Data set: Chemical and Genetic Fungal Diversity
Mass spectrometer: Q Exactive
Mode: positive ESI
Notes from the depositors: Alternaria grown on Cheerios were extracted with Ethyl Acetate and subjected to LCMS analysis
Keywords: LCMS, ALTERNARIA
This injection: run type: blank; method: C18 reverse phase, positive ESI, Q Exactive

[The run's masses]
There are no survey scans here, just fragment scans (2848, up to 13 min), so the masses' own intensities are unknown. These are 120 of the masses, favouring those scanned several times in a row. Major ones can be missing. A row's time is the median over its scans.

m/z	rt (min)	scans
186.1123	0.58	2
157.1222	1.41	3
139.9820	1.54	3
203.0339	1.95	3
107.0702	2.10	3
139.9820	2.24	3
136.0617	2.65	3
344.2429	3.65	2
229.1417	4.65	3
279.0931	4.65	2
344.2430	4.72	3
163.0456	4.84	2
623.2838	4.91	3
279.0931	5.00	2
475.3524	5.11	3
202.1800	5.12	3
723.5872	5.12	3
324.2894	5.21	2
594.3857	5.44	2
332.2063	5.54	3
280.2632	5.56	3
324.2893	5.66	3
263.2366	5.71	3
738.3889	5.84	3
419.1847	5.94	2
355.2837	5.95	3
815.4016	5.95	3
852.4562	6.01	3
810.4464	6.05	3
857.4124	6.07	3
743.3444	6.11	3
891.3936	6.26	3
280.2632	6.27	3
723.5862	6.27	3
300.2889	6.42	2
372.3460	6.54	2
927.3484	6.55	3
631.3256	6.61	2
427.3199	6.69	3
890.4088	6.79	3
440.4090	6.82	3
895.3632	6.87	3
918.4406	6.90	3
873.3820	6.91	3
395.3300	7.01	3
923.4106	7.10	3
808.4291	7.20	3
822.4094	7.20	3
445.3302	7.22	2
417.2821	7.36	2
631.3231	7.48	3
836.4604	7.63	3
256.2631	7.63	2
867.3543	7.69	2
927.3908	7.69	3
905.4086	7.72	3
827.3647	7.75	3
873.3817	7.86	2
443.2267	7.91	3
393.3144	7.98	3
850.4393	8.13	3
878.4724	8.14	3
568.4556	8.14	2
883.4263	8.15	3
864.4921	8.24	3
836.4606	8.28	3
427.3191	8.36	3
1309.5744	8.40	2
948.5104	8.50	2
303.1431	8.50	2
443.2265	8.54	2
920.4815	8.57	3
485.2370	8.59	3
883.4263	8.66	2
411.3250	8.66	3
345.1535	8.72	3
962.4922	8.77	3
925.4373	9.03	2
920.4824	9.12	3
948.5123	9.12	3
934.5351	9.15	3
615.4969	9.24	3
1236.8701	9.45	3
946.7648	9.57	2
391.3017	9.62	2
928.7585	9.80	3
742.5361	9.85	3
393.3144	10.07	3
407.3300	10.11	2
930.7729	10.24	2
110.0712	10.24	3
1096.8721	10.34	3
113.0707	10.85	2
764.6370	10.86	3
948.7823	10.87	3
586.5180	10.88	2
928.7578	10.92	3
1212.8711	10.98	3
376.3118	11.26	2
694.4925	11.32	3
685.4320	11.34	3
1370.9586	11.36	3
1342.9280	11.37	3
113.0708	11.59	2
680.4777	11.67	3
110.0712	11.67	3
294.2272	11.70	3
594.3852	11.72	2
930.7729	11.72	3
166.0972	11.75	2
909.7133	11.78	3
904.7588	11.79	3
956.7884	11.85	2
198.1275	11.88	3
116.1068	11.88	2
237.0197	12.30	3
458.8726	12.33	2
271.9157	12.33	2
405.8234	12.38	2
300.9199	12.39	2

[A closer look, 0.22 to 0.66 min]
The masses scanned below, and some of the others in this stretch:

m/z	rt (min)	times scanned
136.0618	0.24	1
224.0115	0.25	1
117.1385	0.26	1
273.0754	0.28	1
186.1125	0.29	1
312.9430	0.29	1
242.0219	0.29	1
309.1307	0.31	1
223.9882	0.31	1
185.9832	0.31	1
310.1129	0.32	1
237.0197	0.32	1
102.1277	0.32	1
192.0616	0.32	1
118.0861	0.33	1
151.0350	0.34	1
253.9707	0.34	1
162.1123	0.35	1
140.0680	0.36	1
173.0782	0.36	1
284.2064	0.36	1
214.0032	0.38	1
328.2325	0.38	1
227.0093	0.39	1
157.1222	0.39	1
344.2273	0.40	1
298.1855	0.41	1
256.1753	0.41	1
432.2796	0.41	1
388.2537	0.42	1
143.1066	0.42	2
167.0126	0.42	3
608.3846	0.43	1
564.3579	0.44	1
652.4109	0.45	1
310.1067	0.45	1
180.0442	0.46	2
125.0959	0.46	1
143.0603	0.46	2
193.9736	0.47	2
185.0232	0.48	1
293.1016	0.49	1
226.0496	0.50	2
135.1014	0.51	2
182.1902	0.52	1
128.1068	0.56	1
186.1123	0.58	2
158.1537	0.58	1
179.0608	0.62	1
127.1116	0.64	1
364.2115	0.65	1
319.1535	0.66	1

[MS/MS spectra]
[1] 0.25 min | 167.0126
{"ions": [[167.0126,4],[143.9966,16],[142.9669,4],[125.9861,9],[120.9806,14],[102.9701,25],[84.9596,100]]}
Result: Reads as inorganic or metal-containing ion. Confidence 0.80.

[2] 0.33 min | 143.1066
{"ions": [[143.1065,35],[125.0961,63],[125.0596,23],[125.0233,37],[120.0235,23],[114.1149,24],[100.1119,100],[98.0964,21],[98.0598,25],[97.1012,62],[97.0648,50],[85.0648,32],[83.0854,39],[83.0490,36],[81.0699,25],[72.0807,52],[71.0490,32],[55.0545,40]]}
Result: The ion is C8H15O2+. Confidence 1.00.
Possible structures for C8H14O2 [M+H]+ (probability):
- CCCC1CCCC(=O)O1 0.25
- 3-Hexenyl acetate, CCC=CCCOC(C)=O 0.16
- ethyl 2-hexenoate, CCCC=CC(=O)OCC 0.10
- 4-hydroxy-2-octenal, CCCCC(O)C=CC=O 0.06
- gamma-Octanolactone, CCCCC1CCC(=O)O1 0.05
- something else 0.38
Assigned peaks:
- 143.1065: precursor
- 125.0961: C8H13O+ (loss of H2O)
- 97.1012: C7H13+ (loss of CH2O2)
- 97.0648: C6H9O+ (loss of C2H6O)
- 85.0648: C5H9O+ (loss of C3H6O)
- 83.0854: C6H11+ (loss of C2H4O2)
- 83.0490: C5H7O+ (loss of C3H8O)
- 81.0699: C6H9+ (loss of C2H6O2)
- 71.0490: C4H7O+ (loss of C4H8O)
- 55.0545: C4H7+ (loss of C4H8O2)

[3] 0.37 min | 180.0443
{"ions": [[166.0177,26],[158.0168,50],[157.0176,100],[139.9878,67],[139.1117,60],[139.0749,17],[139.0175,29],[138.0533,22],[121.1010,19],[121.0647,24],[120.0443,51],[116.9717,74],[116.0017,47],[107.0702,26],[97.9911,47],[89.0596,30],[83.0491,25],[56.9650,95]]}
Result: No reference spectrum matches. Formula: undetermined. Low-mass fragments fit 107.0702 C4H11O3+, 89.0596 C4H9O2+. Often a marker: 89.0596 (polyethylene glycol unit); isomers are possible.

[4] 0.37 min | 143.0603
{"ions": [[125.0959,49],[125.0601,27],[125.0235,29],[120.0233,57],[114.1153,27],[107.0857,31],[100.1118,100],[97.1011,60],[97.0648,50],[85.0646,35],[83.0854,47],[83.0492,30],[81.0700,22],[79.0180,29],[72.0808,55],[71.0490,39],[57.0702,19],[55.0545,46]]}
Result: Best ion formula, uncertain: C9H7N2+. This ion alone may not settle the call. Much of the strong signal is not assigned to this ion.

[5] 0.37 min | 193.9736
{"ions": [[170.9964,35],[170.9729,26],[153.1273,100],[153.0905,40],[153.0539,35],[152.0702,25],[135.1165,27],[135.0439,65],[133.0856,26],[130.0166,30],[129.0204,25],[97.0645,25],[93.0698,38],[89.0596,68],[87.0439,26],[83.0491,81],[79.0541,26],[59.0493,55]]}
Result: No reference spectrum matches. Formula: undetermined.

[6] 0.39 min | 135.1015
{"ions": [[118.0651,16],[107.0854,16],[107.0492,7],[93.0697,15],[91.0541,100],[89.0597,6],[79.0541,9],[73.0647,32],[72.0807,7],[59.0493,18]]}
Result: The ion is C6H15O3+.

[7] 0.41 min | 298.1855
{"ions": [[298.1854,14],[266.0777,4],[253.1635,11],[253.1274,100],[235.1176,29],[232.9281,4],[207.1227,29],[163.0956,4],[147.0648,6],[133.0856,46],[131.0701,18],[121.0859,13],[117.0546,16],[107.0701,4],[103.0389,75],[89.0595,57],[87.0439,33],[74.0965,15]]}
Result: Ion C12H28NO7+, likely [M+NH4]+ of C12H24O7; structure open. Confidence 0.96. Likely class: Carboxylic acids and derivatives.
Possible structures for C12H24O7 [M+NH4]+ (probability):
- CCOC(=O)COCCOCCOCCOCCO 0.48
- something else 0.52
Assigned peaks:
- 298.1854: precursor
- 253.1635: C11H25O6+ (loss of CH3NO)
- 253.1274: C10H21O7+ (loss of C2H7N)
- 235.1176: C10H19O6+
- 207.1227: C9H19O5+ (loss of C3H9NO2)
- 163.0956: C7H15O4+ (loss of C5H13NO3)
- 147.0648: C6H11O4+
- 133.0856: C6H13O3+ (loss of C6H15NO4)
- 131.0701: C6H11O3+
- 121.0859: C5H13O3+ (loss of C7H15NO4)
- 117.0546: C5H9O3+
- 107.0701: C4H11O3+ (loss of C8H17NO4)
- 103.0389: C4H7O3+
- 89.0595: C4H9O2+
- 87.0439: C4H7O2+

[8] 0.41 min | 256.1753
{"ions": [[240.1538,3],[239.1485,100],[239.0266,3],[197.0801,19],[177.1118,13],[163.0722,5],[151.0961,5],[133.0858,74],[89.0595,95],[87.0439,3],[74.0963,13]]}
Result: Best structure, with high confidence: pentaethylene glycol, OCCOCCOCCOCCOCCO (C10H22O6, [M+NH4]+). Confidence 0.90. Likely class: Organooxygen compounds.
Possible structures for C10H22O6 [M+NH4]+ (probability):
- pentaethylene glycol, OCCOCCOCCOCCOCCO 0.90
- something else 0.10
Assigned peaks:
- 239.1485: C10H23O6+ (loss of NH3)
- 177.1118: C8H17O4+ (*CCOCCOCCOCCO)
- 151.0961: C6H15O4+ (*OCCOCCOCCO)
- 133.0858: C6H13O3+ (*CCOCCOCCO)
- 89.0595: C4H9O2+ (*CCOCCO)

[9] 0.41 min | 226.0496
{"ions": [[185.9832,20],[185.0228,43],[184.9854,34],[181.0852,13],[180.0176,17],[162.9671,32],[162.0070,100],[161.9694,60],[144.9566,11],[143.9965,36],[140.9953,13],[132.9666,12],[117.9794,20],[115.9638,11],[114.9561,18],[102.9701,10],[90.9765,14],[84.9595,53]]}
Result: Likely calcium adduct ion: CaC7H12N3O3+. Confidence 0.57.

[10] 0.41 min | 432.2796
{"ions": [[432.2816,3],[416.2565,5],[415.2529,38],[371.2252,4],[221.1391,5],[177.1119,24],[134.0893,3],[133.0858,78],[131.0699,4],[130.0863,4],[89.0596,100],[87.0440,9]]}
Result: [M+NH4]+ of C18H38O10, probably Nonaethylene glycol, OCCOCCOCCOCCOCCOCCOCCOCCOCCO. Confidence 0.88. Likely class: Organooxygen compounds.
Possible structures for C18H38O10 [M+NH4]+ (probability):
- Nonaethylene glycol, OCCOCCOCCOCCOCCOCCOCCOCCOCCO 0.88
- something else 0.12
Assigned peaks:
- 432.2816: precursor
- 415.2529: C18H39O10+ (loss of NH3)
- 177.1119: C8H17O4+ (*CCOCCOCCOCCO)
- 133.0858: C6H13O3+ (*CCOCCOCCO)
- 89.0596: C4H9O2+ (*CCOCCO)
- 87.0440: C4H7O2+

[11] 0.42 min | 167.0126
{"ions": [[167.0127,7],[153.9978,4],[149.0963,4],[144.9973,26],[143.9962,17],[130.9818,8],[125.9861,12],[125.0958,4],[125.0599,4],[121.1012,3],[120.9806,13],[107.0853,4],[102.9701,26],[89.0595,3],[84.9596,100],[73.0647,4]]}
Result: Reads as inorganic or metal-containing ion. A better scan would help confirm this. Confidence 0.78.

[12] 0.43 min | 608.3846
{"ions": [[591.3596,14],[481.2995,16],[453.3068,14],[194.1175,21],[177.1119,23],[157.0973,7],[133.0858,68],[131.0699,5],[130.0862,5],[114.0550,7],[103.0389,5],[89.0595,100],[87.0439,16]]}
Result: The ion is C26H58NO14+. Confidence 0.99. Likely class: Organooxygen compounds.
Assigned peaks:
- 591.3596: C26H55O14+ (loss of NH3)
- 481.2995: C23H45O10+
- 194.1175: C11H16NO2+
- 177.1119: C8H17O4+
- 133.0858: C6H13O3+
- 131.0699: C6H11O3+
- 103.0389: C4H7O3+
- 89.0595: C4H9O2+
- 87.0439: C4H7O2+

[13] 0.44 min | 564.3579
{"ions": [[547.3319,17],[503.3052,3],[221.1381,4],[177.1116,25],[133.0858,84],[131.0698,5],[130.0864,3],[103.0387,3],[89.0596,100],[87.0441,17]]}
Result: [M+NH4]+, C24H50O13, OCCOCCOCCOCCOCCOCCOCCOCCOCCOCCOCCOCCO, dodecaethylene glycol [level 2]. Belongs to Organic oxygen compounds > Organooxygen compounds.
Assigned peaks:
- 547.3319: C24H51O13+ (loss of NH3)
- 503.3052: C22H47O12+ (*OCCOCCOCCOCCOCCOCCOCCOCCOCCOCCOCCO)
- 221.1381: C10H21O5+ (*CCOCCOCCOCCOCCO)
- 177.1116: C8H17O4+ (*CCOCCOCCOCCO)
- 133.0858: C6H13O3+ (*CCOCCOCCO)
- 131.0698: C6H11O3+
- 89.0596: C4H9O2+ (*CCOCCO)
- 87.0441: C4H7O2+

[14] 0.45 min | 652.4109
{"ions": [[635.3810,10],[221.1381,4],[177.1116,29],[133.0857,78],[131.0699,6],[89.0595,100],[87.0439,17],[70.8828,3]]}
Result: [M+NH4]+ of C28H58O15. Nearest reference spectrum HO-PEG14-OH, OCCOCCOCCOCCOCCOCCOCCOCCOCCOCCOCCOCCOCCOCCO; the fit is partial, so an isomer is as likely.
Assigned peaks:
- 221.1381: C10H21O5+
- 177.1116: C8H17O4+
- 133.0857: C6H13O3+
- 131.0699: C6H11O3+
- 89.0595: C4H9O2+
- 87.0439: C4H7O2+

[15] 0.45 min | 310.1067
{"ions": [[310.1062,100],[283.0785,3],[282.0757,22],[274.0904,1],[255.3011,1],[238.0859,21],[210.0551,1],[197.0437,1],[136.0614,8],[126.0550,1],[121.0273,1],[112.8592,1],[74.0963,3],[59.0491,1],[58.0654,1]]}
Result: The ion is C18H16NO4+. Confidence 0.98.
Possible structures for C18H15NO4 [M+H]+ (probability):
- ethyl 4-(1,3-dioxo-4H-isoquinolin-2-yl)benzoate, CCOC(=O)c1ccc(N2C(=O)Cc3ccccc3C2=O)cc1 0.08
- ethyl 2-(4-hydroxyphenyl)-4-oxoquinoline-1-carboxylate, CCOC(=O)n1c(-c2ccc(O)cc2)cc(=O)c2ccccc21 0.03
- ethyl N-(2-oxo-3-phenylchromen-7-yl)carbamate, CCOC(=O)Nc1ccc2cc(-c3ccccc3)c(=O)oc2c1 0.03
- something else 0.86
Assigned peaks:
- 310.1062: precursor
- 282.0757: C16H12NO4+ (loss of C2H4)
- 238.0859: C15H12NO2+ (loss of C3H4O2)
- 59.0491: C3H7O+

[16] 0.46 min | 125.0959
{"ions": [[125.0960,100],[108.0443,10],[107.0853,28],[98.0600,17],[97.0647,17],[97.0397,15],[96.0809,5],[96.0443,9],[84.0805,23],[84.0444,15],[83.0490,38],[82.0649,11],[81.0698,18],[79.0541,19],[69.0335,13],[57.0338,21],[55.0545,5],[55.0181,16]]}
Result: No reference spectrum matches. Formula: undetermined. Neutral losses: H2O to 107.0853, C3H6 to 83.0490, C2H6O to 79.0541, C5H8 to 57.0338. Low-mass fragments fit 107.0853 C8H11+, 97.0647 C6H9O+, 96.0809 C6H10N+, 84.0805 C5H10N+, 83.0490 C5H7O+, 82.0649 C5H8N+, 81.0698 C6H9+, 79.0541 C6H7+, 69.0335 C4H5O+, 57.0338 C3H5O+, 55.0545 C4H7+, 55.0181 C3H3O+. Often a marker: 84.0805 (lysine or pipecolate immonium); isomers are possible.

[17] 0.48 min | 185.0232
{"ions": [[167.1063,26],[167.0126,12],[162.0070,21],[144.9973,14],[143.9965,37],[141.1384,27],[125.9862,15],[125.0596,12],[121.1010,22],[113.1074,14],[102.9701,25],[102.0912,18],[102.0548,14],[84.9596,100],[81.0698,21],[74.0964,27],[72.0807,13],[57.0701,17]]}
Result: Likely calcium adduct ion: CaC5H9N2O3+. A better scan would help confirm this. Confidence 0.91.

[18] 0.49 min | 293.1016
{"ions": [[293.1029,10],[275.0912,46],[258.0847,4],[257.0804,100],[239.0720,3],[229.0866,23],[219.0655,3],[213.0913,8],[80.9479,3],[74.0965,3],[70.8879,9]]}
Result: [M+H]+ of Altenuene (C15H16O6); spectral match. COc1cc(O)c2c(c1)C1=CC(O)C(O)CC1(C)OC2=O. (Organoheterocyclic compounds / Benzopyrans).
Assigned peaks:
- 293.1029: precursor
- 275.0912: C15H15O5+ (loss of H2O)
- 257.0804: C15H13O4+ (loss of 2 H2O)
- 213.0913: C14H13O2+ (loss of CH4O4)

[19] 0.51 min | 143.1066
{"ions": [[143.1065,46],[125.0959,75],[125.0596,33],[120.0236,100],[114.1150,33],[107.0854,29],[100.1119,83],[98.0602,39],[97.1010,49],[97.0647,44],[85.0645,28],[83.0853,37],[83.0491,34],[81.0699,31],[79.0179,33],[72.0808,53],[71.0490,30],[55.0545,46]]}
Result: The ion is C8H15O2+.

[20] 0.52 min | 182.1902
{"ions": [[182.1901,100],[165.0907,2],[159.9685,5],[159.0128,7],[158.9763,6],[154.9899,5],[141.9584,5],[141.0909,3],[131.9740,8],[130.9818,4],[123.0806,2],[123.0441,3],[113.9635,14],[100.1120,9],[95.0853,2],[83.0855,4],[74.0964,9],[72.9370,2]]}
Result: Best ion formula, uncertain: C12H24N+.

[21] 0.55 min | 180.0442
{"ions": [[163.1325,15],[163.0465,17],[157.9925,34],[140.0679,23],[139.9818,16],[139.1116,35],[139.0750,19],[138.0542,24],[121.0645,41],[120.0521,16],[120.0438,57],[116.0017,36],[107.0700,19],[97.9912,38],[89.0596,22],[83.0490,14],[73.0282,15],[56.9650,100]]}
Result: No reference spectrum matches. Formula: undetermined. Low-mass fragments fit 107.0700 C4H11O3+, 89.0596 C4H9O2+, 73.0282 C3H5O2+. Often a marker: 89.0596 (polyethylene glycol unit); isomers are possible.

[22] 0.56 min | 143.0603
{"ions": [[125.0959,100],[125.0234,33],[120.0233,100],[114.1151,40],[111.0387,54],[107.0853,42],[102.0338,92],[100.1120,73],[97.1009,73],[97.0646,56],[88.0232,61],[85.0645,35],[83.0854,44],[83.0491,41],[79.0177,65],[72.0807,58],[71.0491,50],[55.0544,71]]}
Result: Best ion formula, uncertain: C9H7N2+. This ion alone may not settle the call. Much of the strong signal is not assigned to this ion.

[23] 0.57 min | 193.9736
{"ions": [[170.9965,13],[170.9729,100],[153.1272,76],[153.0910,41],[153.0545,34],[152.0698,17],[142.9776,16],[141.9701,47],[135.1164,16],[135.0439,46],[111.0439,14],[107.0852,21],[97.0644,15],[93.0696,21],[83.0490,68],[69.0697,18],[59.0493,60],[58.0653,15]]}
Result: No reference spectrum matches. Formula: undetermined.

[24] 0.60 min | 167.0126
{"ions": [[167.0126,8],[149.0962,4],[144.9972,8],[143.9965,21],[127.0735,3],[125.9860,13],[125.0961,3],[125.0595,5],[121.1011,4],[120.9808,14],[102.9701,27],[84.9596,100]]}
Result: Reads as inorganic or metal-containing ion. Confidence 0.80.

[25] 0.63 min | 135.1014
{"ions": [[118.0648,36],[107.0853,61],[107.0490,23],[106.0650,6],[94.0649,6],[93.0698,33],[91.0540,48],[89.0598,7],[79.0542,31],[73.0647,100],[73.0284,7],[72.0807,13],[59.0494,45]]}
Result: Ion C6H15O3+, likely [M+H]+ of C6H14O3; structure open.

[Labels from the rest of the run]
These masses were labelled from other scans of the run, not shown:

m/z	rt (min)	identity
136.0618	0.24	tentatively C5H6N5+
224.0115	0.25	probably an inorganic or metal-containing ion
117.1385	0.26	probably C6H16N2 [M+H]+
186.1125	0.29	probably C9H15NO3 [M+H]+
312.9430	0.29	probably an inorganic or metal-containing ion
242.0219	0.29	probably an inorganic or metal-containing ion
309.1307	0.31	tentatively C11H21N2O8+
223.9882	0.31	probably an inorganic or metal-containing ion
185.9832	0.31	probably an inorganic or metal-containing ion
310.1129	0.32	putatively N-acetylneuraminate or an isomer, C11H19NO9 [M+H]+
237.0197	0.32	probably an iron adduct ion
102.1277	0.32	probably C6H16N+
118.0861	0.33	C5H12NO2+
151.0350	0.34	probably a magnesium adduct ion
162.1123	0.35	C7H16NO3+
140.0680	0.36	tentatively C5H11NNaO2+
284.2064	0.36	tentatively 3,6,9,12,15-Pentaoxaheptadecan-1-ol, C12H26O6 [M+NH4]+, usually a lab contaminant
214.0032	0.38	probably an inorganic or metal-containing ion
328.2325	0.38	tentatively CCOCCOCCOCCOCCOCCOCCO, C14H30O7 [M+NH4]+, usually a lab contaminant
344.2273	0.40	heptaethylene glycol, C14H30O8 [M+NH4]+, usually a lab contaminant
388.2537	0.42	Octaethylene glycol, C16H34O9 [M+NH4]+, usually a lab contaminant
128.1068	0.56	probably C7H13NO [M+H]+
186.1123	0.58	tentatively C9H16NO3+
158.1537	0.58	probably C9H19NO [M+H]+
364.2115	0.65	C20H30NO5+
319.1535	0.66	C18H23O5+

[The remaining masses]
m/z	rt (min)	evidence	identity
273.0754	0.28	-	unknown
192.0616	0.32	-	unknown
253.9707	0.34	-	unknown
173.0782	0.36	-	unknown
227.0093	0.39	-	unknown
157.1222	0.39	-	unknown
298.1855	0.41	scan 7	probably C12H24O7 [M+NH4]+
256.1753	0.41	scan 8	pentaethylene glycol, C10H22O6 [M+NH4]+, usually a lab contaminant
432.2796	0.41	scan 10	likely Nonaethylene glycol, C18H38O10 [M+NH4]+, usually a lab contaminant
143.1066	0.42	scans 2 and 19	C8H15O2+
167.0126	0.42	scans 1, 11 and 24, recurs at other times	probably an inorganic or metal-containing ion (perhaps background, or a peak's tail)
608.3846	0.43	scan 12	C26H58NO14+
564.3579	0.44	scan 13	putatively dodecaethylene glycol, C24H50O13 [M+NH4]+, usually a lab contaminant
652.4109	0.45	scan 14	tentatively HO-PEG14-OH or an isomer, C28H58O15 [M+NH4]+, usually a lab contaminant
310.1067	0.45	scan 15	C18H16NO4+
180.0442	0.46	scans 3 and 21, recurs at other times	unknown (perhaps background, or a peak's tail)
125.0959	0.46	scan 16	unknown
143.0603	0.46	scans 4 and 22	tentatively C9H7N2+ (the spectrum may be mixed)
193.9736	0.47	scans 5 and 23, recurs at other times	unknown (perhaps background, or a peak's tail)
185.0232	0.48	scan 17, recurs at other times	probably a calcium adduct ion (perhaps background, or a peak's tail)
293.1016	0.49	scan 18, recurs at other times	putatively Altenuene, C15H16O6 [M+H]+ (perhaps background, or a peak's tail)
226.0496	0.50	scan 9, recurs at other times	probably a calcium adduct ion (perhaps background, or a peak's tail)
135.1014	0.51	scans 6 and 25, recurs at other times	probably C6H14O3 [M+H]+ (perhaps background, or a peak's tail)
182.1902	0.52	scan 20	tentatively C12H24N+
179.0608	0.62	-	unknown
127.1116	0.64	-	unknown